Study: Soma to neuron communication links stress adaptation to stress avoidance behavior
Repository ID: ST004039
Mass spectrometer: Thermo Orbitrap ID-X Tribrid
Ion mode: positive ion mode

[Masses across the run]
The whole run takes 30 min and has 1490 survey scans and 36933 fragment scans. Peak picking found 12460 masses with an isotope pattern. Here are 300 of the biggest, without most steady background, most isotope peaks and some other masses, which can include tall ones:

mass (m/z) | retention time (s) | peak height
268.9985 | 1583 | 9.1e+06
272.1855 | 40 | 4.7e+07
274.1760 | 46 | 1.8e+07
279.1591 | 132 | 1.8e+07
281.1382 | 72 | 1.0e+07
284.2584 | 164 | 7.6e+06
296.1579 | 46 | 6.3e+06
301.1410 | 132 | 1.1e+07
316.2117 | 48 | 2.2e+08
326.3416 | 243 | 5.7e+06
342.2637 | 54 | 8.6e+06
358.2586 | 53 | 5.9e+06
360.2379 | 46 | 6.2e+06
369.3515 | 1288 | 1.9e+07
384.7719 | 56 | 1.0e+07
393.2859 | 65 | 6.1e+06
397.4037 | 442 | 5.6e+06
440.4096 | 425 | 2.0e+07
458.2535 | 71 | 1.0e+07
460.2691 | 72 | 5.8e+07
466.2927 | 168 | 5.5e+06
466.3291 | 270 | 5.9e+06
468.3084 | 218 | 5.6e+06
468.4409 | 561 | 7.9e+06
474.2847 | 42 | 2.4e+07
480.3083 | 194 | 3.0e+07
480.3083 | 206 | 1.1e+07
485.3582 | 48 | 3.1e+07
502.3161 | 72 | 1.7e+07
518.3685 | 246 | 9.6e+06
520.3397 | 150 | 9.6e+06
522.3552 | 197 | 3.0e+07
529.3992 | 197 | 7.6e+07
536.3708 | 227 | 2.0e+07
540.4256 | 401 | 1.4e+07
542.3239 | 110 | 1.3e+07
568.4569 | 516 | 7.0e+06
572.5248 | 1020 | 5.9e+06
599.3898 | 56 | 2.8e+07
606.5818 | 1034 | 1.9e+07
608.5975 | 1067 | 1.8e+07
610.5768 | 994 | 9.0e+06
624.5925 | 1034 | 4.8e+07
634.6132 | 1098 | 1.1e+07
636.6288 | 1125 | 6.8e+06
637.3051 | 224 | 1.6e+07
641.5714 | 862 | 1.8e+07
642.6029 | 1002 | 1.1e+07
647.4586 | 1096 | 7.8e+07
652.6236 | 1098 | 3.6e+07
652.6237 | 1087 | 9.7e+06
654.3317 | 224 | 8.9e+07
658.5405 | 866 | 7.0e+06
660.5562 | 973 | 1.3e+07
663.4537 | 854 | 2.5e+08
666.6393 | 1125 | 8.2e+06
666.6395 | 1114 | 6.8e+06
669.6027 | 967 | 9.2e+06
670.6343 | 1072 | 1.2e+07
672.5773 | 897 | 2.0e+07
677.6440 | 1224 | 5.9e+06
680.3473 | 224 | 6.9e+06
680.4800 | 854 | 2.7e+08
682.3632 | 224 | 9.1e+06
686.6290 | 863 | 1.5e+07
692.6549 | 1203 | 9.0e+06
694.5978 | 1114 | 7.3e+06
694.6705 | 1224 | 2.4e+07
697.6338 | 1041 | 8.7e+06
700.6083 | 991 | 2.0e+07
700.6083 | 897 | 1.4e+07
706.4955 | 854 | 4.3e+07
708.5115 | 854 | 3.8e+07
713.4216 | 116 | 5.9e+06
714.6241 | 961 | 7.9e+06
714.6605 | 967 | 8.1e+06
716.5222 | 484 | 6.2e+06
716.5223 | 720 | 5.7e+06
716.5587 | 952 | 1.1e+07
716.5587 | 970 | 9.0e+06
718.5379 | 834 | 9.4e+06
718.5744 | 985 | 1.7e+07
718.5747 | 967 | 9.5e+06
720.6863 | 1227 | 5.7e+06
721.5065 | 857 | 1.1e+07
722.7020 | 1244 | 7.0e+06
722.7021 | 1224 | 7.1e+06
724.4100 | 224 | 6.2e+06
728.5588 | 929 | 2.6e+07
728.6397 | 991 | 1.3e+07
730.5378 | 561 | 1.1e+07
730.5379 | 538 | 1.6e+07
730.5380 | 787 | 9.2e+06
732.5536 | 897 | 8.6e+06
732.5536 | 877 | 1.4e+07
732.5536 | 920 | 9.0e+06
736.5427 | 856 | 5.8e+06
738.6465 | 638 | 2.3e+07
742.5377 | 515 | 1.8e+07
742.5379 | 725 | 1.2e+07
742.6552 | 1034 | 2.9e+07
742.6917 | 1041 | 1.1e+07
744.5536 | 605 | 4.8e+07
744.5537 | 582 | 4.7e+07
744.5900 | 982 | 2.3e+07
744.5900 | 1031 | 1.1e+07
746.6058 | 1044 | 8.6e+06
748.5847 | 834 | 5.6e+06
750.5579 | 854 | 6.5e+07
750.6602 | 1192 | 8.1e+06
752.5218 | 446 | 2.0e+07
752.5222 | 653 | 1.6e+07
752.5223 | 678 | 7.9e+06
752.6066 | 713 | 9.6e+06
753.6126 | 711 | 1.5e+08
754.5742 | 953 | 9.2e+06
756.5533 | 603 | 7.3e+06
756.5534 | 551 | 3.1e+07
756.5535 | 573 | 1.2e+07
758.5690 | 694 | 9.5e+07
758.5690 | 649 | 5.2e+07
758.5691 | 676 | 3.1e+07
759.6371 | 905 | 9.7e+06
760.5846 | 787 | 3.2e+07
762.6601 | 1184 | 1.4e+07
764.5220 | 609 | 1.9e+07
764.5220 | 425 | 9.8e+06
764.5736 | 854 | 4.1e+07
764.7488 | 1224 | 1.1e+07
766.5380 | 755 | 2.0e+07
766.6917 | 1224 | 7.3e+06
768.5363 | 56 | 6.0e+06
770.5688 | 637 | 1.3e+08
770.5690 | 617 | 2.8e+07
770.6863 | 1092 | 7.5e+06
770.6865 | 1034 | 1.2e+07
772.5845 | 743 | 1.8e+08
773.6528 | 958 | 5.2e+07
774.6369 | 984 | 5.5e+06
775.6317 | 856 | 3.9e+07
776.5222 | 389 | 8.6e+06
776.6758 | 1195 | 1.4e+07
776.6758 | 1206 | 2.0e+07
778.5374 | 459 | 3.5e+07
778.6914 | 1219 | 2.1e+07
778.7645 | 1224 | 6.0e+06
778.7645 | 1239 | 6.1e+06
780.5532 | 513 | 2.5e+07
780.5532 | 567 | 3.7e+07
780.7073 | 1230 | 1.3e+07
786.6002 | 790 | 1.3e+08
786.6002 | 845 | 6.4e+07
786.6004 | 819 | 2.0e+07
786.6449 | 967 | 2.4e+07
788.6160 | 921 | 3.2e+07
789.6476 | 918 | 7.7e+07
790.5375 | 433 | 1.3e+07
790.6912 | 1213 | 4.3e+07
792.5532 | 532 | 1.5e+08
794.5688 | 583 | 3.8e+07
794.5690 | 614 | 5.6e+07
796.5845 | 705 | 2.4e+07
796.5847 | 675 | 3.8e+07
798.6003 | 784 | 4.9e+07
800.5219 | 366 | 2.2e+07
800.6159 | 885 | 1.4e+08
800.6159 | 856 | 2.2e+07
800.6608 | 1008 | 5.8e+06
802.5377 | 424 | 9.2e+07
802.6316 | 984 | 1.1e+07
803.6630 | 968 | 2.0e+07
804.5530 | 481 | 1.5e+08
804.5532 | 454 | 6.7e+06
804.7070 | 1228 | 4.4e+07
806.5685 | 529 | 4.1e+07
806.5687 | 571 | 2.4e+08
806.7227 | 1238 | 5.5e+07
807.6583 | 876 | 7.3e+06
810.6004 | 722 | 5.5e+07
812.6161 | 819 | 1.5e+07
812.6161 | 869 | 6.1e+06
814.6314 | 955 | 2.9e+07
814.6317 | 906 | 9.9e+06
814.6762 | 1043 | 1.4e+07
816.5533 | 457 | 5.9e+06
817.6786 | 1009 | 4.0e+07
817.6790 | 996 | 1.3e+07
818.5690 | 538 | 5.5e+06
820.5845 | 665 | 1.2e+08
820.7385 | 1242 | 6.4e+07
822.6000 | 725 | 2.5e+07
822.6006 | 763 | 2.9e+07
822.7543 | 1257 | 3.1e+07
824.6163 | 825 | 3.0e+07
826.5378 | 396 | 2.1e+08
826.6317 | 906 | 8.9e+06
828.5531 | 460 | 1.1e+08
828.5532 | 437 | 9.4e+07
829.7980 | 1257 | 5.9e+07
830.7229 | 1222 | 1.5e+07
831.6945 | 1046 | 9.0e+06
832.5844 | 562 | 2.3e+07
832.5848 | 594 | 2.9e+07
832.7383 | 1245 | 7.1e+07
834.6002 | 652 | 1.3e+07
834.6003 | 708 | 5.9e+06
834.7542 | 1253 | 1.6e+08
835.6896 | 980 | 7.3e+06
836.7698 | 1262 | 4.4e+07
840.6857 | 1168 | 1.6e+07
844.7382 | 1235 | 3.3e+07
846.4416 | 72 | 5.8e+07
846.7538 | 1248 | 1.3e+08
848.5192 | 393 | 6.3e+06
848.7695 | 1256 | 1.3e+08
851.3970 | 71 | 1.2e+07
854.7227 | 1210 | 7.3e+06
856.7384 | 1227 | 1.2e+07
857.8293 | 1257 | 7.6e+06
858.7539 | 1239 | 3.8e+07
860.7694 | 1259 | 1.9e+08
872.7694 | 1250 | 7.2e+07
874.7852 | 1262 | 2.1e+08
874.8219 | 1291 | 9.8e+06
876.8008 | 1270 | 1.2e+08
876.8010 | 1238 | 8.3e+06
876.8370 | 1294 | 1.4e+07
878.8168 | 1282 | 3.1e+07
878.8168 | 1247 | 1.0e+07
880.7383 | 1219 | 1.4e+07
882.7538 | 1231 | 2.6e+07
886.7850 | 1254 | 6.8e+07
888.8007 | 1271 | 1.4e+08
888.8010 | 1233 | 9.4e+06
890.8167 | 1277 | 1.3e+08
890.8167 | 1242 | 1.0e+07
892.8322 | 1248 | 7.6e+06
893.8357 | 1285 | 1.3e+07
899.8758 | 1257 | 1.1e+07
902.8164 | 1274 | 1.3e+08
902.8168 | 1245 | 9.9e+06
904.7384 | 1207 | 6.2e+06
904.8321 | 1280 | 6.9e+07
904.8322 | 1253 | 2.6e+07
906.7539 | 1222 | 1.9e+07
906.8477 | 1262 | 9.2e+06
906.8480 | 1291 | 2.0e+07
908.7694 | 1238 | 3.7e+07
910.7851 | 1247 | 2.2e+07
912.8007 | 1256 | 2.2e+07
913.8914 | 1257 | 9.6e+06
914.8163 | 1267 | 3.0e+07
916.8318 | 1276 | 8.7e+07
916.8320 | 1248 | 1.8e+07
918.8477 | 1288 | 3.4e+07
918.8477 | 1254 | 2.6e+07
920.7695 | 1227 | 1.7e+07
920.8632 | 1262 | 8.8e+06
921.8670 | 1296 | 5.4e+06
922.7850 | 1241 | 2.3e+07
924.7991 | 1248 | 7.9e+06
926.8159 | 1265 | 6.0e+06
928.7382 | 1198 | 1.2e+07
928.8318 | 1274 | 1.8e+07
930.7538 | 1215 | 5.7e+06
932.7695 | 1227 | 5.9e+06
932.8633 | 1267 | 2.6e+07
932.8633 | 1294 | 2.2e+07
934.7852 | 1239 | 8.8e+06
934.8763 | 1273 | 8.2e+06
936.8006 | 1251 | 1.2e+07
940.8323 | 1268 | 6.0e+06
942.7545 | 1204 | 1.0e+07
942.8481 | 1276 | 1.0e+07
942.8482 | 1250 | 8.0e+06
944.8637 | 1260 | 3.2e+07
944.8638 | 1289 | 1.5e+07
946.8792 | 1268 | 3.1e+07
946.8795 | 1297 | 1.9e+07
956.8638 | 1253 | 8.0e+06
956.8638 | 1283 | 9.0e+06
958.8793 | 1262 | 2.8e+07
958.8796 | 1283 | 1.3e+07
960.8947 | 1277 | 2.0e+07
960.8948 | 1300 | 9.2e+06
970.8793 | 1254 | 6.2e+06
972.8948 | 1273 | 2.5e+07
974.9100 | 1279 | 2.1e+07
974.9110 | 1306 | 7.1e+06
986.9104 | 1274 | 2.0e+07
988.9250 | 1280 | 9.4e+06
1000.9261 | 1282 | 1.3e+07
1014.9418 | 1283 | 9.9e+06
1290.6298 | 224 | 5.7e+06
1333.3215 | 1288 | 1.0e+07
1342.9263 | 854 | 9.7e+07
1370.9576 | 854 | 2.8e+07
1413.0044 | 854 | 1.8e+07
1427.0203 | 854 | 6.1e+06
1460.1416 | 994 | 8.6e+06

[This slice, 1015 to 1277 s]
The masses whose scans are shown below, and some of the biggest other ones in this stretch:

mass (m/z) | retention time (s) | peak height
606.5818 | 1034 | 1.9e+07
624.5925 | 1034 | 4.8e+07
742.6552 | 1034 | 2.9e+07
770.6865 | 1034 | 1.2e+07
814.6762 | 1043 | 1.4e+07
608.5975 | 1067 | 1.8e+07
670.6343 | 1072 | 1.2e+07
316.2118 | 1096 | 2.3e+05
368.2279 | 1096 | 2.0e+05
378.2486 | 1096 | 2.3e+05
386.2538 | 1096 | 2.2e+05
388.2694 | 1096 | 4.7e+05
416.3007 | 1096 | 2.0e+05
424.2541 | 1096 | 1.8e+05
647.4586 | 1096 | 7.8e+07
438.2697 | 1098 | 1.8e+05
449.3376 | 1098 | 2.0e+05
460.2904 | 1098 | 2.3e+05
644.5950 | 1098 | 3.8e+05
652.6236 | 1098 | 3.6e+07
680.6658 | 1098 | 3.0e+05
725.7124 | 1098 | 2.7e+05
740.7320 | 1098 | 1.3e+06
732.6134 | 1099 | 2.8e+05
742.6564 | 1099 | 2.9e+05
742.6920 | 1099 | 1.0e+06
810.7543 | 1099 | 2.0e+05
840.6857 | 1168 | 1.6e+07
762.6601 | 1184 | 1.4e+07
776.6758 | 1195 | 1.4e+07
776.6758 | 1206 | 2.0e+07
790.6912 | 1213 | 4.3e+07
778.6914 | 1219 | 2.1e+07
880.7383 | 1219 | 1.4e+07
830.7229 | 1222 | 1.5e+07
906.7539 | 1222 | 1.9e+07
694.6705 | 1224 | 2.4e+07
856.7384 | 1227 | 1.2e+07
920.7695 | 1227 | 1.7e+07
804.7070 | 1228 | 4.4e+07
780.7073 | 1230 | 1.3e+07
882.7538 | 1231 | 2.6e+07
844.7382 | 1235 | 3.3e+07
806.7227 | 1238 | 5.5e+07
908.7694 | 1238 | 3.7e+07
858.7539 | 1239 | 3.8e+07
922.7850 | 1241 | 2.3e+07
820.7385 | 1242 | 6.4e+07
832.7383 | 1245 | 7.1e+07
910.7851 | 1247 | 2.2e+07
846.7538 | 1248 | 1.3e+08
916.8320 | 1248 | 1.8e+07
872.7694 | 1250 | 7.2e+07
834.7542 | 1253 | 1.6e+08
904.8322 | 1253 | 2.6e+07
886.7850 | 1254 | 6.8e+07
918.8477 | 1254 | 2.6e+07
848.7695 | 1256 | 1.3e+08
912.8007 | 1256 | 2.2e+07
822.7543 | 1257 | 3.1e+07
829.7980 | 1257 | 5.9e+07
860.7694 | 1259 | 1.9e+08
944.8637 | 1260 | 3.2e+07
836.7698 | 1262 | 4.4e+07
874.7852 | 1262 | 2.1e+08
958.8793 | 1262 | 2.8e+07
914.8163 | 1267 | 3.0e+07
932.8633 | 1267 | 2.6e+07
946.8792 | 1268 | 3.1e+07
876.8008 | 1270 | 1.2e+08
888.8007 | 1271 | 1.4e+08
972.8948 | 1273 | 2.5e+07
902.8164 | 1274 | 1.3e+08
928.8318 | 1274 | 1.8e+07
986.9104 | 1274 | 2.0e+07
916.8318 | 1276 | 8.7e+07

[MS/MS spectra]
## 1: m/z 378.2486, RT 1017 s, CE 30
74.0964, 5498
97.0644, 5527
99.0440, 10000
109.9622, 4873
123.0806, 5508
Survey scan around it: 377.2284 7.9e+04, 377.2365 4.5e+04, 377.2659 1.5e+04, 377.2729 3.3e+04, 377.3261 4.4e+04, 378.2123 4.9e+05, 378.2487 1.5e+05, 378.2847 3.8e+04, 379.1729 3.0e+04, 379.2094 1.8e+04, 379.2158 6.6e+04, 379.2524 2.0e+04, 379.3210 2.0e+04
The ion is C18H36NO7+. Estimated probability 0.91.
Fragment ions: m/z 74.0964 C4H12N+; m/z 97.0644 C6H9O+; m/z 99.0440 C5H7O2+; m/z 123.0806 C8H11O+

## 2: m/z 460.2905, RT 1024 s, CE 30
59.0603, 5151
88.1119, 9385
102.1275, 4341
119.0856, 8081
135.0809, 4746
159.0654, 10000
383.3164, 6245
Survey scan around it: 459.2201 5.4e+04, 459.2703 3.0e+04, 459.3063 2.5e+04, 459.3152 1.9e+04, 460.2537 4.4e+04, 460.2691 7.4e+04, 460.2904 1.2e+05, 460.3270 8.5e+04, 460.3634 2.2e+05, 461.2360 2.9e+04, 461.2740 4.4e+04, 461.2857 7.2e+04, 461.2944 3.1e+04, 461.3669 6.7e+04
Tentative composition C23H42NO8+. The call may need more than this one scan. Estimated probability 0.76. The spectrum may be mixed.
Fragment ions: m/z 119.0856 C9H11+; m/z 135.0809 C9H11O+; m/z 159.0654 C7H11O4+

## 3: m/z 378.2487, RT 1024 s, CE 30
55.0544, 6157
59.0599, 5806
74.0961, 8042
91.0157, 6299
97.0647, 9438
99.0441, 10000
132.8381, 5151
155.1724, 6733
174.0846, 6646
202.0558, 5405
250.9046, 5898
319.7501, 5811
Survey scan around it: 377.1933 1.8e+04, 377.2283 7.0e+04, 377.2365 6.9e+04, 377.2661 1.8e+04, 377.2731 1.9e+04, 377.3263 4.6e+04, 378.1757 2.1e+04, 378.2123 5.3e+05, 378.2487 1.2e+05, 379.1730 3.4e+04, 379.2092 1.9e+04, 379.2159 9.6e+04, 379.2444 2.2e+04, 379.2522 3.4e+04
Tentative composition C18H36NO7+. This scan alone may not settle the call. Some main peaks are unassigned, so the spectrum may be mixed. The spectrum may be mixed.

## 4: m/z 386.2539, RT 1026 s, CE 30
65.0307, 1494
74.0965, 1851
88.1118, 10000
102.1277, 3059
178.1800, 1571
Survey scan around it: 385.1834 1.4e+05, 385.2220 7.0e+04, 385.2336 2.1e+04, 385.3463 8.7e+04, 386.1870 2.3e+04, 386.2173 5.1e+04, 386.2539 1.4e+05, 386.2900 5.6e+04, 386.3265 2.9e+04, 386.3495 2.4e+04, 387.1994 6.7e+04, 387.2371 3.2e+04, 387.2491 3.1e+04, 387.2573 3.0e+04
Tentative composition C20H36NO6+. This scan alone may not settle the call. Estimated probability 0.77. The spectrum may be mixed.
Fragment ions: m/z 74.0965 C4H12N+; m/z 88.1118 C5H14N+; m/z 102.1277 C6H16N+

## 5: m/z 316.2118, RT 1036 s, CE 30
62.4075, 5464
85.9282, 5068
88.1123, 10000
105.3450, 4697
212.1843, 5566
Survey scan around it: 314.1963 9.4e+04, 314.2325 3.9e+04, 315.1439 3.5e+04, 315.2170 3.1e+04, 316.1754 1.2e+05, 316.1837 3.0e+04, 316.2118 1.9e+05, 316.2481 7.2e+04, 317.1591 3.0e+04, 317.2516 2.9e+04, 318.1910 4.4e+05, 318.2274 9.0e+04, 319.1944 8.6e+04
Tentative composition C16H30NO5+. The spectrum may be mixed.

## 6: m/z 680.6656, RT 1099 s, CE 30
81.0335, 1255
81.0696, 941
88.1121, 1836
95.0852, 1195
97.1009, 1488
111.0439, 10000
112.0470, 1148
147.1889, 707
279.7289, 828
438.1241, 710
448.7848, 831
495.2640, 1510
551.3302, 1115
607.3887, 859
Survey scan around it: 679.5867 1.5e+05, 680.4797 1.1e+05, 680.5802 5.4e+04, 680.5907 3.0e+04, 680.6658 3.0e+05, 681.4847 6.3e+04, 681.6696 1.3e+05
Low-mass fragments fit 111.0439 C6H7O2+, 97.1009 C7H13+, 95.0852 C7H11+, 88.1121 C5H14N+, 81.0696 C6H9+, 81.0335 C5H5O+. Formula candidates: C42H86N3O3+, score 0.28. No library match.

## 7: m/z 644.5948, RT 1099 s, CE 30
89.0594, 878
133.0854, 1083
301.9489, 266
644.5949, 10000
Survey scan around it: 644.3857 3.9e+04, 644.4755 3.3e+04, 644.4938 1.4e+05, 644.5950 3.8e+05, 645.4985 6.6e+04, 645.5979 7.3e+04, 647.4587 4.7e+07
A weak lead: Cer 40:1;O2, C40H79NO3, [M+Na]+. This scan alone may not settle the call. Estimated probability 0.66.

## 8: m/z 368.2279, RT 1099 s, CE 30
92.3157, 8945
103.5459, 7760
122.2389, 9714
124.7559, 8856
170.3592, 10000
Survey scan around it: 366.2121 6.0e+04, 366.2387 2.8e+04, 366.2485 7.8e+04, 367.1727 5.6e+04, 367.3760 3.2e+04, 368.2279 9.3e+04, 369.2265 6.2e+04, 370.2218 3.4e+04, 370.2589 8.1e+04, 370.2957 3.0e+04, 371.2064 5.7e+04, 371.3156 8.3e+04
Tentative composition C16H34NO8+. Another ion of the same compound would help confirm this. Some main peaks are unassigned, so the spectrum may be mixed.

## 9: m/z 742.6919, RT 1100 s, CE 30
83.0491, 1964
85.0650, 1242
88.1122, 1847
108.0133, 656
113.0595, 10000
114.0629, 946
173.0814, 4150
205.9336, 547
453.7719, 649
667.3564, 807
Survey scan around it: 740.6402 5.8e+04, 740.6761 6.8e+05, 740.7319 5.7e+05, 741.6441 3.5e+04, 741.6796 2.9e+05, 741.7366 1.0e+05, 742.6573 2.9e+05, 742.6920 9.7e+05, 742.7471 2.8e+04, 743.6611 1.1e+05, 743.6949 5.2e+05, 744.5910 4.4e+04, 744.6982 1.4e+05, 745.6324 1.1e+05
Low-mass fragments fit 173.0814 C9H9N4+, 113.0595 C6H9O2+, 88.1122 C5H14N+, 85.0650 C5H9O+, 83.0491 C5H7O+. Formula: undetermined. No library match.

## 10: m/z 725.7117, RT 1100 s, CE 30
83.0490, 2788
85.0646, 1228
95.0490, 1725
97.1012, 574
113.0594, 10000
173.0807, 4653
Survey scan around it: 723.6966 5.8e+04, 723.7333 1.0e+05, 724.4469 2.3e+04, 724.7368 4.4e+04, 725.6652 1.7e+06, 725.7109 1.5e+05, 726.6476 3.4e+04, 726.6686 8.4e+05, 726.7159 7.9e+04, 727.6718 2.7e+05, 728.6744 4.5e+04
Low-mass fragments fit 173.0807 C8H13O4+, 113.0594 C6H9O2+, 97.1012 C7H13+, 95.0490 C6H7O+, 85.0646 C5H9O+, 83.0490 C5H7O+. Formula candidates: C45H93N2O4+, score 0.34. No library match. The spectrum may be mixed.

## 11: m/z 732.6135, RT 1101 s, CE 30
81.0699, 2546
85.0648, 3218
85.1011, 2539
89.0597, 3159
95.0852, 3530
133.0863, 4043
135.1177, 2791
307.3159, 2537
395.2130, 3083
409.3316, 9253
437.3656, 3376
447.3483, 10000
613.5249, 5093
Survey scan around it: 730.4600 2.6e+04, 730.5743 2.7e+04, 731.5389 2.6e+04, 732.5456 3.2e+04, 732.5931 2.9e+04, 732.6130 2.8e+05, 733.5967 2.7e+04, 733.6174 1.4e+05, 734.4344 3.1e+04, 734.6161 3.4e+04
Tentative composition C45H82NO6+. Estimated probability 0.90.
Fragment ions: m/z 81.0699 C6H9+; m/z 85.0648 C5H9O+; m/z 85.1011 C6H13+; m/z 95.0852 C7H11+; m/z 409.3316 C25H45O4+

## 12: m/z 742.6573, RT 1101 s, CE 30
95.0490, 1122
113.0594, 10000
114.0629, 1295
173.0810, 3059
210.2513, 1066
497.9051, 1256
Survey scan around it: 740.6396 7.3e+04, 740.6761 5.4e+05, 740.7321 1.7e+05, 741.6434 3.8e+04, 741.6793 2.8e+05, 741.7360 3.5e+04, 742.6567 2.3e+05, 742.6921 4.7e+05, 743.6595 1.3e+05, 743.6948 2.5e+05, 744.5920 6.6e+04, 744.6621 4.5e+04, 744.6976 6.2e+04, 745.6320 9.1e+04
Low-mass fragments fit 173.0810 C8H13O4+, 113.0594 C6H9O2+, 95.0490 C6H7O+. Formula candidates: C44H88NO7+, score 0.25. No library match. The spectrum may be mixed.

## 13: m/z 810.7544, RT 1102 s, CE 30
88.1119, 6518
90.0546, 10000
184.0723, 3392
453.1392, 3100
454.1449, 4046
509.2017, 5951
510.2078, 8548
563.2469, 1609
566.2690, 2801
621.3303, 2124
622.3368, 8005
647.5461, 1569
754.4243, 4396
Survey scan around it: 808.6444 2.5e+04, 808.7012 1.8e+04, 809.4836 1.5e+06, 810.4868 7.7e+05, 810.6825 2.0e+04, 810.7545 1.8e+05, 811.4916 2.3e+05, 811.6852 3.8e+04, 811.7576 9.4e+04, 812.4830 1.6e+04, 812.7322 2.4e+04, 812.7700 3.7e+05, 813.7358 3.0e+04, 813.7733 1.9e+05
Low-mass fragments fit 90.0546 C3H8NO2+, 88.1119 C5H14N+. Formula: undetermined. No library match. The spectrum may be mixed.

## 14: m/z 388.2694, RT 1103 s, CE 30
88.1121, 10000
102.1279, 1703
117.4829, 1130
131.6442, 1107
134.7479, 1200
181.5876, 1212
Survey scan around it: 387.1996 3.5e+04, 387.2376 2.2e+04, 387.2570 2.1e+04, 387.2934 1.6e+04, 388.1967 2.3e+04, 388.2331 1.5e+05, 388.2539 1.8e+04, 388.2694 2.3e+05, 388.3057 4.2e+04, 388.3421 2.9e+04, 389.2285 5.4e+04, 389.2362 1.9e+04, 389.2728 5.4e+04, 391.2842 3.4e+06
Tentative composition C20H38NO6+. This scan alone may not settle the call. Estimated probability 0.73. The spectrum may be mixed.
Fragment ions: m/z 88.1121 C5H14N+; m/z 102.1279 C6H16N+

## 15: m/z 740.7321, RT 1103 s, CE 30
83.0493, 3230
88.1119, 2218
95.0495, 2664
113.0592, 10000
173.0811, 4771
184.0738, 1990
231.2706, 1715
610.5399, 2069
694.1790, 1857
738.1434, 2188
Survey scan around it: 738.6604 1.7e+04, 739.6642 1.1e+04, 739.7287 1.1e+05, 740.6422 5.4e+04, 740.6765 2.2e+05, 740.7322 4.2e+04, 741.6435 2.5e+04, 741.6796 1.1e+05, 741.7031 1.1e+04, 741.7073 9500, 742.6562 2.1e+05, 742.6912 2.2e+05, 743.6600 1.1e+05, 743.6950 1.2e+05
Low-mass fragments fit 113.0592 C6H9O2+, 88.1119 C5H14N+, 83.0493 C5H7O+. Formula: undetermined. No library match. The spectrum may be mixed.

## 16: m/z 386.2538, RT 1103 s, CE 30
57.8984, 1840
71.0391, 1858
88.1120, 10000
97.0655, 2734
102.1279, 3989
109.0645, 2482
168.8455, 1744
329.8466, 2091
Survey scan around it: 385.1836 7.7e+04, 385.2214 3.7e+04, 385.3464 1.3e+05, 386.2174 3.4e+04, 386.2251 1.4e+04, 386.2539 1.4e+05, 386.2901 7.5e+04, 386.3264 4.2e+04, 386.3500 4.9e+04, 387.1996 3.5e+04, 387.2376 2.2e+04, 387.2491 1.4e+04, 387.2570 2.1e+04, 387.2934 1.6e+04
Tentative composition C20H36NO6+. This scan alone may not settle the call. Estimated probability 0.74. The spectrum may be mixed.
Fragment ions: m/z 88.1120 C5H14N+; m/z 97.0655 C6H9O+; m/z 102.1279 C6H16N+; m/z 109.0645 C7H9O+

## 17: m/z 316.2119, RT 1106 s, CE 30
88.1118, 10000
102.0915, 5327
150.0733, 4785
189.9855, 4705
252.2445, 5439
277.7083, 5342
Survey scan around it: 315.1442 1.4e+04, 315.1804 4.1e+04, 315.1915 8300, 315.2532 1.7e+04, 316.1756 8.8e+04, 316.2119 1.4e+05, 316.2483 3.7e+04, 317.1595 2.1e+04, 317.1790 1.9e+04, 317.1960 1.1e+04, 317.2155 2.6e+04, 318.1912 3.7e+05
Tentative composition C16H30NO5+. Some main peaks are unassigned, so the spectrum may be mixed.

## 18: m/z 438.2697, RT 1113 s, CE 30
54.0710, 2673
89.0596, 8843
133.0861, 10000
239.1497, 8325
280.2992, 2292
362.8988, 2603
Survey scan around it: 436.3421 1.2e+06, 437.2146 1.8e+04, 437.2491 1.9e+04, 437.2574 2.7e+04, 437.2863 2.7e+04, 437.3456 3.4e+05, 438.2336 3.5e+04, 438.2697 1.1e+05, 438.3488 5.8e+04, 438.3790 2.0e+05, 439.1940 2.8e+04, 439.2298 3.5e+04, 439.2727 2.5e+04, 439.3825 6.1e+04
Tentative composition C20H40NO9+. The call may need more than this one scan. Estimated probability 0.76. The spectrum may be mixed.
Fragment ions: m/z 89.0596 C4H9O2+; m/z 133.0861 C6H13O3+

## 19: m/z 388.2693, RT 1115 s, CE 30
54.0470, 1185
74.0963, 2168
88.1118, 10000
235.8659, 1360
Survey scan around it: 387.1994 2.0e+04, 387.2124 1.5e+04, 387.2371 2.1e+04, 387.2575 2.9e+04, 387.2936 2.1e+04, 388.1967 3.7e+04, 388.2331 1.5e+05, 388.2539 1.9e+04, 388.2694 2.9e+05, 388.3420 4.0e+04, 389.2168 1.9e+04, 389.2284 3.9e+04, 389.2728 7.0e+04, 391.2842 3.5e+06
Tentative composition C20H38NO6+. This scan alone may not settle the call. Estimated probability 0.77.
Fragment ions: m/z 74.0963 C4H12N+; m/z 88.1118 C5H14N+

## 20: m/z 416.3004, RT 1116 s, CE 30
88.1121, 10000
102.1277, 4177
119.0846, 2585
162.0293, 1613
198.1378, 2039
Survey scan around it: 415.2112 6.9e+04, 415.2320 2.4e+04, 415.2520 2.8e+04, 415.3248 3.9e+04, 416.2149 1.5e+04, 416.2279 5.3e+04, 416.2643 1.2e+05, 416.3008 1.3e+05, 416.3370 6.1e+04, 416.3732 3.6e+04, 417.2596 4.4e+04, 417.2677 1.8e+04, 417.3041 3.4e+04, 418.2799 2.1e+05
Tentative composition C22H42NO6+. This scan alone may not settle the call. Estimated probability 0.83. The spectrum may be mixed.
Fragment ions: m/z 88.1121 C5H14N+; m/z 102.1277 C6H16N+; m/z 119.0846 C9H11+

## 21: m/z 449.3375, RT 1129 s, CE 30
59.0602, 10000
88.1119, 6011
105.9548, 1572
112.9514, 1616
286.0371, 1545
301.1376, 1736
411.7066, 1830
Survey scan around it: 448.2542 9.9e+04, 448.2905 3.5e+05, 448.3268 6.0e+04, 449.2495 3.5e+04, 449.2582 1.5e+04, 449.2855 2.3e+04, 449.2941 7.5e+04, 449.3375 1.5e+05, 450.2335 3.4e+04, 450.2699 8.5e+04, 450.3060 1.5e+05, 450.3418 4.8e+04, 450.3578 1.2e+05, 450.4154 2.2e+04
Tentative composition C26H45N2O4+. This scan alone may not settle the call. Estimated probability 0.83. The spectrum may be mixed.
Fragment ions: m/z 59.0602 C2H7N2+; m/z 88.1119 C5H14N+

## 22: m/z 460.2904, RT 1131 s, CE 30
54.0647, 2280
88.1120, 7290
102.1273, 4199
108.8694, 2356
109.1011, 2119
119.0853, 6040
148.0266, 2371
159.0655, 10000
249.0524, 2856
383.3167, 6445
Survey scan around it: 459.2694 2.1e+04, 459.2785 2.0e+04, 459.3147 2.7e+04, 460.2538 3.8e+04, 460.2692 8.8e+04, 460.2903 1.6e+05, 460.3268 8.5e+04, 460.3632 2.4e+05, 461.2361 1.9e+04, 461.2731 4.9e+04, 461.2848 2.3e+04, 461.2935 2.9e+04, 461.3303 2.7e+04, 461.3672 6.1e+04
Low-mass fragments fit 119.0853 C9H11+, 109.1011 C8H13+, 102.1273 C6H16N+, 88.1120 C5H14N+. Formula: undetermined. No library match. The spectrum may be mixed.

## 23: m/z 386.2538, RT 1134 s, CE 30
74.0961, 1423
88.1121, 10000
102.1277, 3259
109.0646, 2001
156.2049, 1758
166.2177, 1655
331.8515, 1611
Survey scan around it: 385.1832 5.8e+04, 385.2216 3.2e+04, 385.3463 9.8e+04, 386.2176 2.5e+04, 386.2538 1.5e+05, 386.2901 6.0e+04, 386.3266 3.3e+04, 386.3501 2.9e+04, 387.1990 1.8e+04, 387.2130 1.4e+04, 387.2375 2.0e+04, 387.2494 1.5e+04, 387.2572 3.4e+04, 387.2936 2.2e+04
Tentative composition C20H36NO6+. This scan alone may not settle the call. Estimated probability 0.80. The spectrum may be mixed.
Fragment ions: m/z 74.0961 C4H12N+; m/z 88.1121 C5H14N+; m/z 102.1277 C6H16N+; m/z 109.0646 C7H9O+

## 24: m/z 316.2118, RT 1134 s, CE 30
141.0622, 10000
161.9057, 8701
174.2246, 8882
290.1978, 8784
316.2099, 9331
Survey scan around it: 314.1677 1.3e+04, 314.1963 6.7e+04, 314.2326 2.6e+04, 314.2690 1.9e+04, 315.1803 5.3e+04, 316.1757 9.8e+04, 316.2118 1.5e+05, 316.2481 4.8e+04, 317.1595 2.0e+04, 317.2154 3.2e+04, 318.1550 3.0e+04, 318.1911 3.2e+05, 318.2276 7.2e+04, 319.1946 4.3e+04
Tentative composition C16H30NO5+. This scan alone may not settle the call.

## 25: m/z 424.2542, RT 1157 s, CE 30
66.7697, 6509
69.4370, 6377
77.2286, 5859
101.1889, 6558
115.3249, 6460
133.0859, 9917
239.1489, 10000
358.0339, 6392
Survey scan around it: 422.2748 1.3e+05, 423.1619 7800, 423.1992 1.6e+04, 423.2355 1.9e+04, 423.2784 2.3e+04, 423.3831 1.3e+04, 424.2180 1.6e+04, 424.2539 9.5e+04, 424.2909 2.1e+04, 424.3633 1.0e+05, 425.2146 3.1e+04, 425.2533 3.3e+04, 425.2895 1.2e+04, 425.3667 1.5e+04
Tentative composition C19H38NO9+. Another ion of the same compound would help confirm this. Some main peaks are unassigned, so the spectrum may be mixed. The spectrum may be mixed.

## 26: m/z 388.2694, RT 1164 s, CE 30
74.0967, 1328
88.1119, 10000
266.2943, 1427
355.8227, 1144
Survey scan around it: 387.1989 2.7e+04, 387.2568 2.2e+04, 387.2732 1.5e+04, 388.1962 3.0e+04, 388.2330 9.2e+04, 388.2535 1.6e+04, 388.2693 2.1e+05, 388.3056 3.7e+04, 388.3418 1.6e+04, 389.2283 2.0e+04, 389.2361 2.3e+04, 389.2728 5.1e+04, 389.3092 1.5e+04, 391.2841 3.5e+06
Tentative composition C20H38NO6+. This scan alone may not settle the call. Estimated probability 0.82.
Fragment ions: m/z 74.0967 C4H12N+; m/z 88.1119 C5H14N+
Possible structures for C20H34O6 [M+NH4]+ (probability): TXB2, CCCCCC(O)C=CC1OC(O)CC(O)C1CC=CCCCC(=O)O 0.10; not listed 0.90

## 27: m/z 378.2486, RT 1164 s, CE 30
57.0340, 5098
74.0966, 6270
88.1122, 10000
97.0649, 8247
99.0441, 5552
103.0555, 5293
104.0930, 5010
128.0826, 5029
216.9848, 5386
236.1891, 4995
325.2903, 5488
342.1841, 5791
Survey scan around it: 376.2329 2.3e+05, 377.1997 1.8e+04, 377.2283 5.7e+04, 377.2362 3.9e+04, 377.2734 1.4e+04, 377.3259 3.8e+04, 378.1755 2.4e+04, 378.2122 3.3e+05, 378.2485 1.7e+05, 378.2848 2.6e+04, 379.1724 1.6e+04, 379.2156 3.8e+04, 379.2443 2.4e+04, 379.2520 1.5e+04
Tentative composition C18H36NO7+. This scan alone may not settle the call. Estimated probability 0.88. The spectrum may be mixed.
Fragment ions: m/z 57.0340 C3H5O+; m/z 74.0966 C4H12N+; m/z 88.1122 C5H14N+; m/z 97.0649 C6H9O+; m/z 99.0441 C5H7O2+

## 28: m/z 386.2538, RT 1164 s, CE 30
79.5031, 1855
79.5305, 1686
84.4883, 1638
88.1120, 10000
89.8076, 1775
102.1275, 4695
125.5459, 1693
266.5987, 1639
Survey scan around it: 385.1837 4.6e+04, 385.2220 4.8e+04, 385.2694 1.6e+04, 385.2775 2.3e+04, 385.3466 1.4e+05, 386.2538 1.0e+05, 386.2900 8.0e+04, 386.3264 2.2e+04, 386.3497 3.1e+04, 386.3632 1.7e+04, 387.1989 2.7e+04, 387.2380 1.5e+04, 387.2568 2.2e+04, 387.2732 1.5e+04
Tentative composition C20H36NO6+. This scan alone may not settle the call. Estimated probability 0.82. The spectrum may be mixed.
Fragment ions: m/z 88.1120 C5H14N+; m/z 102.1275 C6H16N+

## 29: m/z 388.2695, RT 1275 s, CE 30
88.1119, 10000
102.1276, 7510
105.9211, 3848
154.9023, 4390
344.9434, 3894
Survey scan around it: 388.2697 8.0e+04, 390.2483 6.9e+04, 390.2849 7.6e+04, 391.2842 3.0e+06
Tentative composition C20H38NO6+. This scan alone may not settle the call. Estimated probability 0.77.
Fragment ions: m/z 88.1119 C5H14N+; m/z 102.1276 C6H16N+

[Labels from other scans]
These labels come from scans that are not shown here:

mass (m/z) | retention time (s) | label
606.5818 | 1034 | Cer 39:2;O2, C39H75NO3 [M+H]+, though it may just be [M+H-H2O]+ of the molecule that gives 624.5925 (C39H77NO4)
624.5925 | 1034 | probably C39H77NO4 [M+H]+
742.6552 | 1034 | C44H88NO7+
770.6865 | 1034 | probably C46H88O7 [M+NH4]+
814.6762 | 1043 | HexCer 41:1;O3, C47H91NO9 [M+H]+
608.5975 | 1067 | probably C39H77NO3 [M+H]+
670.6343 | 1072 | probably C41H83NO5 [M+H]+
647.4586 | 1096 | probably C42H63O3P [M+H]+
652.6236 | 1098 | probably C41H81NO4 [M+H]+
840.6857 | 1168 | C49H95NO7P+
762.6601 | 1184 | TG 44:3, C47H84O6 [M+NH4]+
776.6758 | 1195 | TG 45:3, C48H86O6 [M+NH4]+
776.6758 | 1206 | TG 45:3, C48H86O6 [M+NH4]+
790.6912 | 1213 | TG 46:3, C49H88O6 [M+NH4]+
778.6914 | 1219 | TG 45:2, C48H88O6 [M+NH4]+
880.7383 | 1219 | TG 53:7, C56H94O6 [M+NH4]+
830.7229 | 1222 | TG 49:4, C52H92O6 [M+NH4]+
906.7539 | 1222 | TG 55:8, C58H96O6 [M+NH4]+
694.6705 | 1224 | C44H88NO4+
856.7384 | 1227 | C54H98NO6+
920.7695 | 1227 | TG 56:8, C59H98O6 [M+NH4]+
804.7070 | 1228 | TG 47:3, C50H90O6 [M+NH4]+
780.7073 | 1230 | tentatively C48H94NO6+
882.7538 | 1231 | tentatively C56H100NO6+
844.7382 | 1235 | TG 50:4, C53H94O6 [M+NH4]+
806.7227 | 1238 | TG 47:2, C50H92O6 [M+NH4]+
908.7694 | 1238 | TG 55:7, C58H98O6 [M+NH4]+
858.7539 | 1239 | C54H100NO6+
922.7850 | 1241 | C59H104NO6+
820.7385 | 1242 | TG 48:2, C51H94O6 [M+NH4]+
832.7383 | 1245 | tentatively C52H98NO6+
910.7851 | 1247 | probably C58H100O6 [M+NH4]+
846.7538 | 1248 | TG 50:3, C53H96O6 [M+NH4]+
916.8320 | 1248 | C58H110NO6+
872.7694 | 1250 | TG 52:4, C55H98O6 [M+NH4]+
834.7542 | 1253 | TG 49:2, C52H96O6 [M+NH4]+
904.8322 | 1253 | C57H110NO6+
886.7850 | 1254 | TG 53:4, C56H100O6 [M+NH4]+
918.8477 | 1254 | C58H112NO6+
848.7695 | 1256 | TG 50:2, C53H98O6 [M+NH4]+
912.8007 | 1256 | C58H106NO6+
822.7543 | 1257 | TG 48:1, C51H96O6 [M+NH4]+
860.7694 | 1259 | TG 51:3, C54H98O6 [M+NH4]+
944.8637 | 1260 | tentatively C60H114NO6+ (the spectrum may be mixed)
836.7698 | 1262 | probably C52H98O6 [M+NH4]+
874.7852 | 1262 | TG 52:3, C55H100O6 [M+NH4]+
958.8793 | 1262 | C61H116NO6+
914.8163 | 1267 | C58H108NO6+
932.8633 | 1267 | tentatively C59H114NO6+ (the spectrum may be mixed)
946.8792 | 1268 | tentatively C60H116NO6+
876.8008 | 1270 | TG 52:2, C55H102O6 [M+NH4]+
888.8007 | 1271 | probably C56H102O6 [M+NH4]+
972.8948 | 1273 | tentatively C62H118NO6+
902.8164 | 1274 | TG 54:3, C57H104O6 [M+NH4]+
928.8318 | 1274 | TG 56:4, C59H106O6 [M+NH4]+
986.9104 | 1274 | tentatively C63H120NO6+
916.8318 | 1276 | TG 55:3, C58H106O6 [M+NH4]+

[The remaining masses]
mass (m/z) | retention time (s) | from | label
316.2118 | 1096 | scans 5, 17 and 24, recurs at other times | tentatively C16H30NO5+ (the spectrum may be mixed) (perhaps background, or a peak's tail)
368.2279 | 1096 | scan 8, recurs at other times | tentatively C16H34NO8+ (the spectrum may be mixed) (perhaps background, or a peak's tail)
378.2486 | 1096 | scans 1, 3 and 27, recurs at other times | C18H36NO7+ (perhaps background, or a peak's tail)
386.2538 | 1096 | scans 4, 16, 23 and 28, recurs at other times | tentatively C20H36NO6+ (the spectrum may be mixed) (perhaps background, or a peak's tail)
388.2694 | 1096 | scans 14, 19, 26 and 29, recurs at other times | tentatively C20H38NO6+ (the spectrum may be mixed) (perhaps background, or a peak's tail)
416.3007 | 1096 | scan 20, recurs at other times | tentatively C22H42NO6+ (the spectrum may be mixed) (perhaps background, or a peak's tail)
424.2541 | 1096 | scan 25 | tentatively C19H38NO9+ (the spectrum may be mixed)
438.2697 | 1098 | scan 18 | tentatively C20H40NO9+ (the spectrum may be mixed)
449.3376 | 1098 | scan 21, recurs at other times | tentatively C26H45N2O4+ (the spectrum may be mixed) (perhaps background, or a peak's tail)
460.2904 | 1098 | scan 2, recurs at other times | tentatively C23H42NO8+ (the spectrum may be mixed) (perhaps background, or a peak's tail)
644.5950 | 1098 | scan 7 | tentatively Cer 40:1;O2, C40H79NO3 [M+Na]+
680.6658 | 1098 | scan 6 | not assigned
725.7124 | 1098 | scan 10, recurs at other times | not assigned (perhaps background, or a peak's tail)
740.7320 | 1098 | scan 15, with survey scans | probably an isotope peak of 739.7286
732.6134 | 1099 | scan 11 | tentatively C45H82NO6+
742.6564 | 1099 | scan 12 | not assigned
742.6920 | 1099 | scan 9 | not assigned
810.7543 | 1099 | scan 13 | not assigned
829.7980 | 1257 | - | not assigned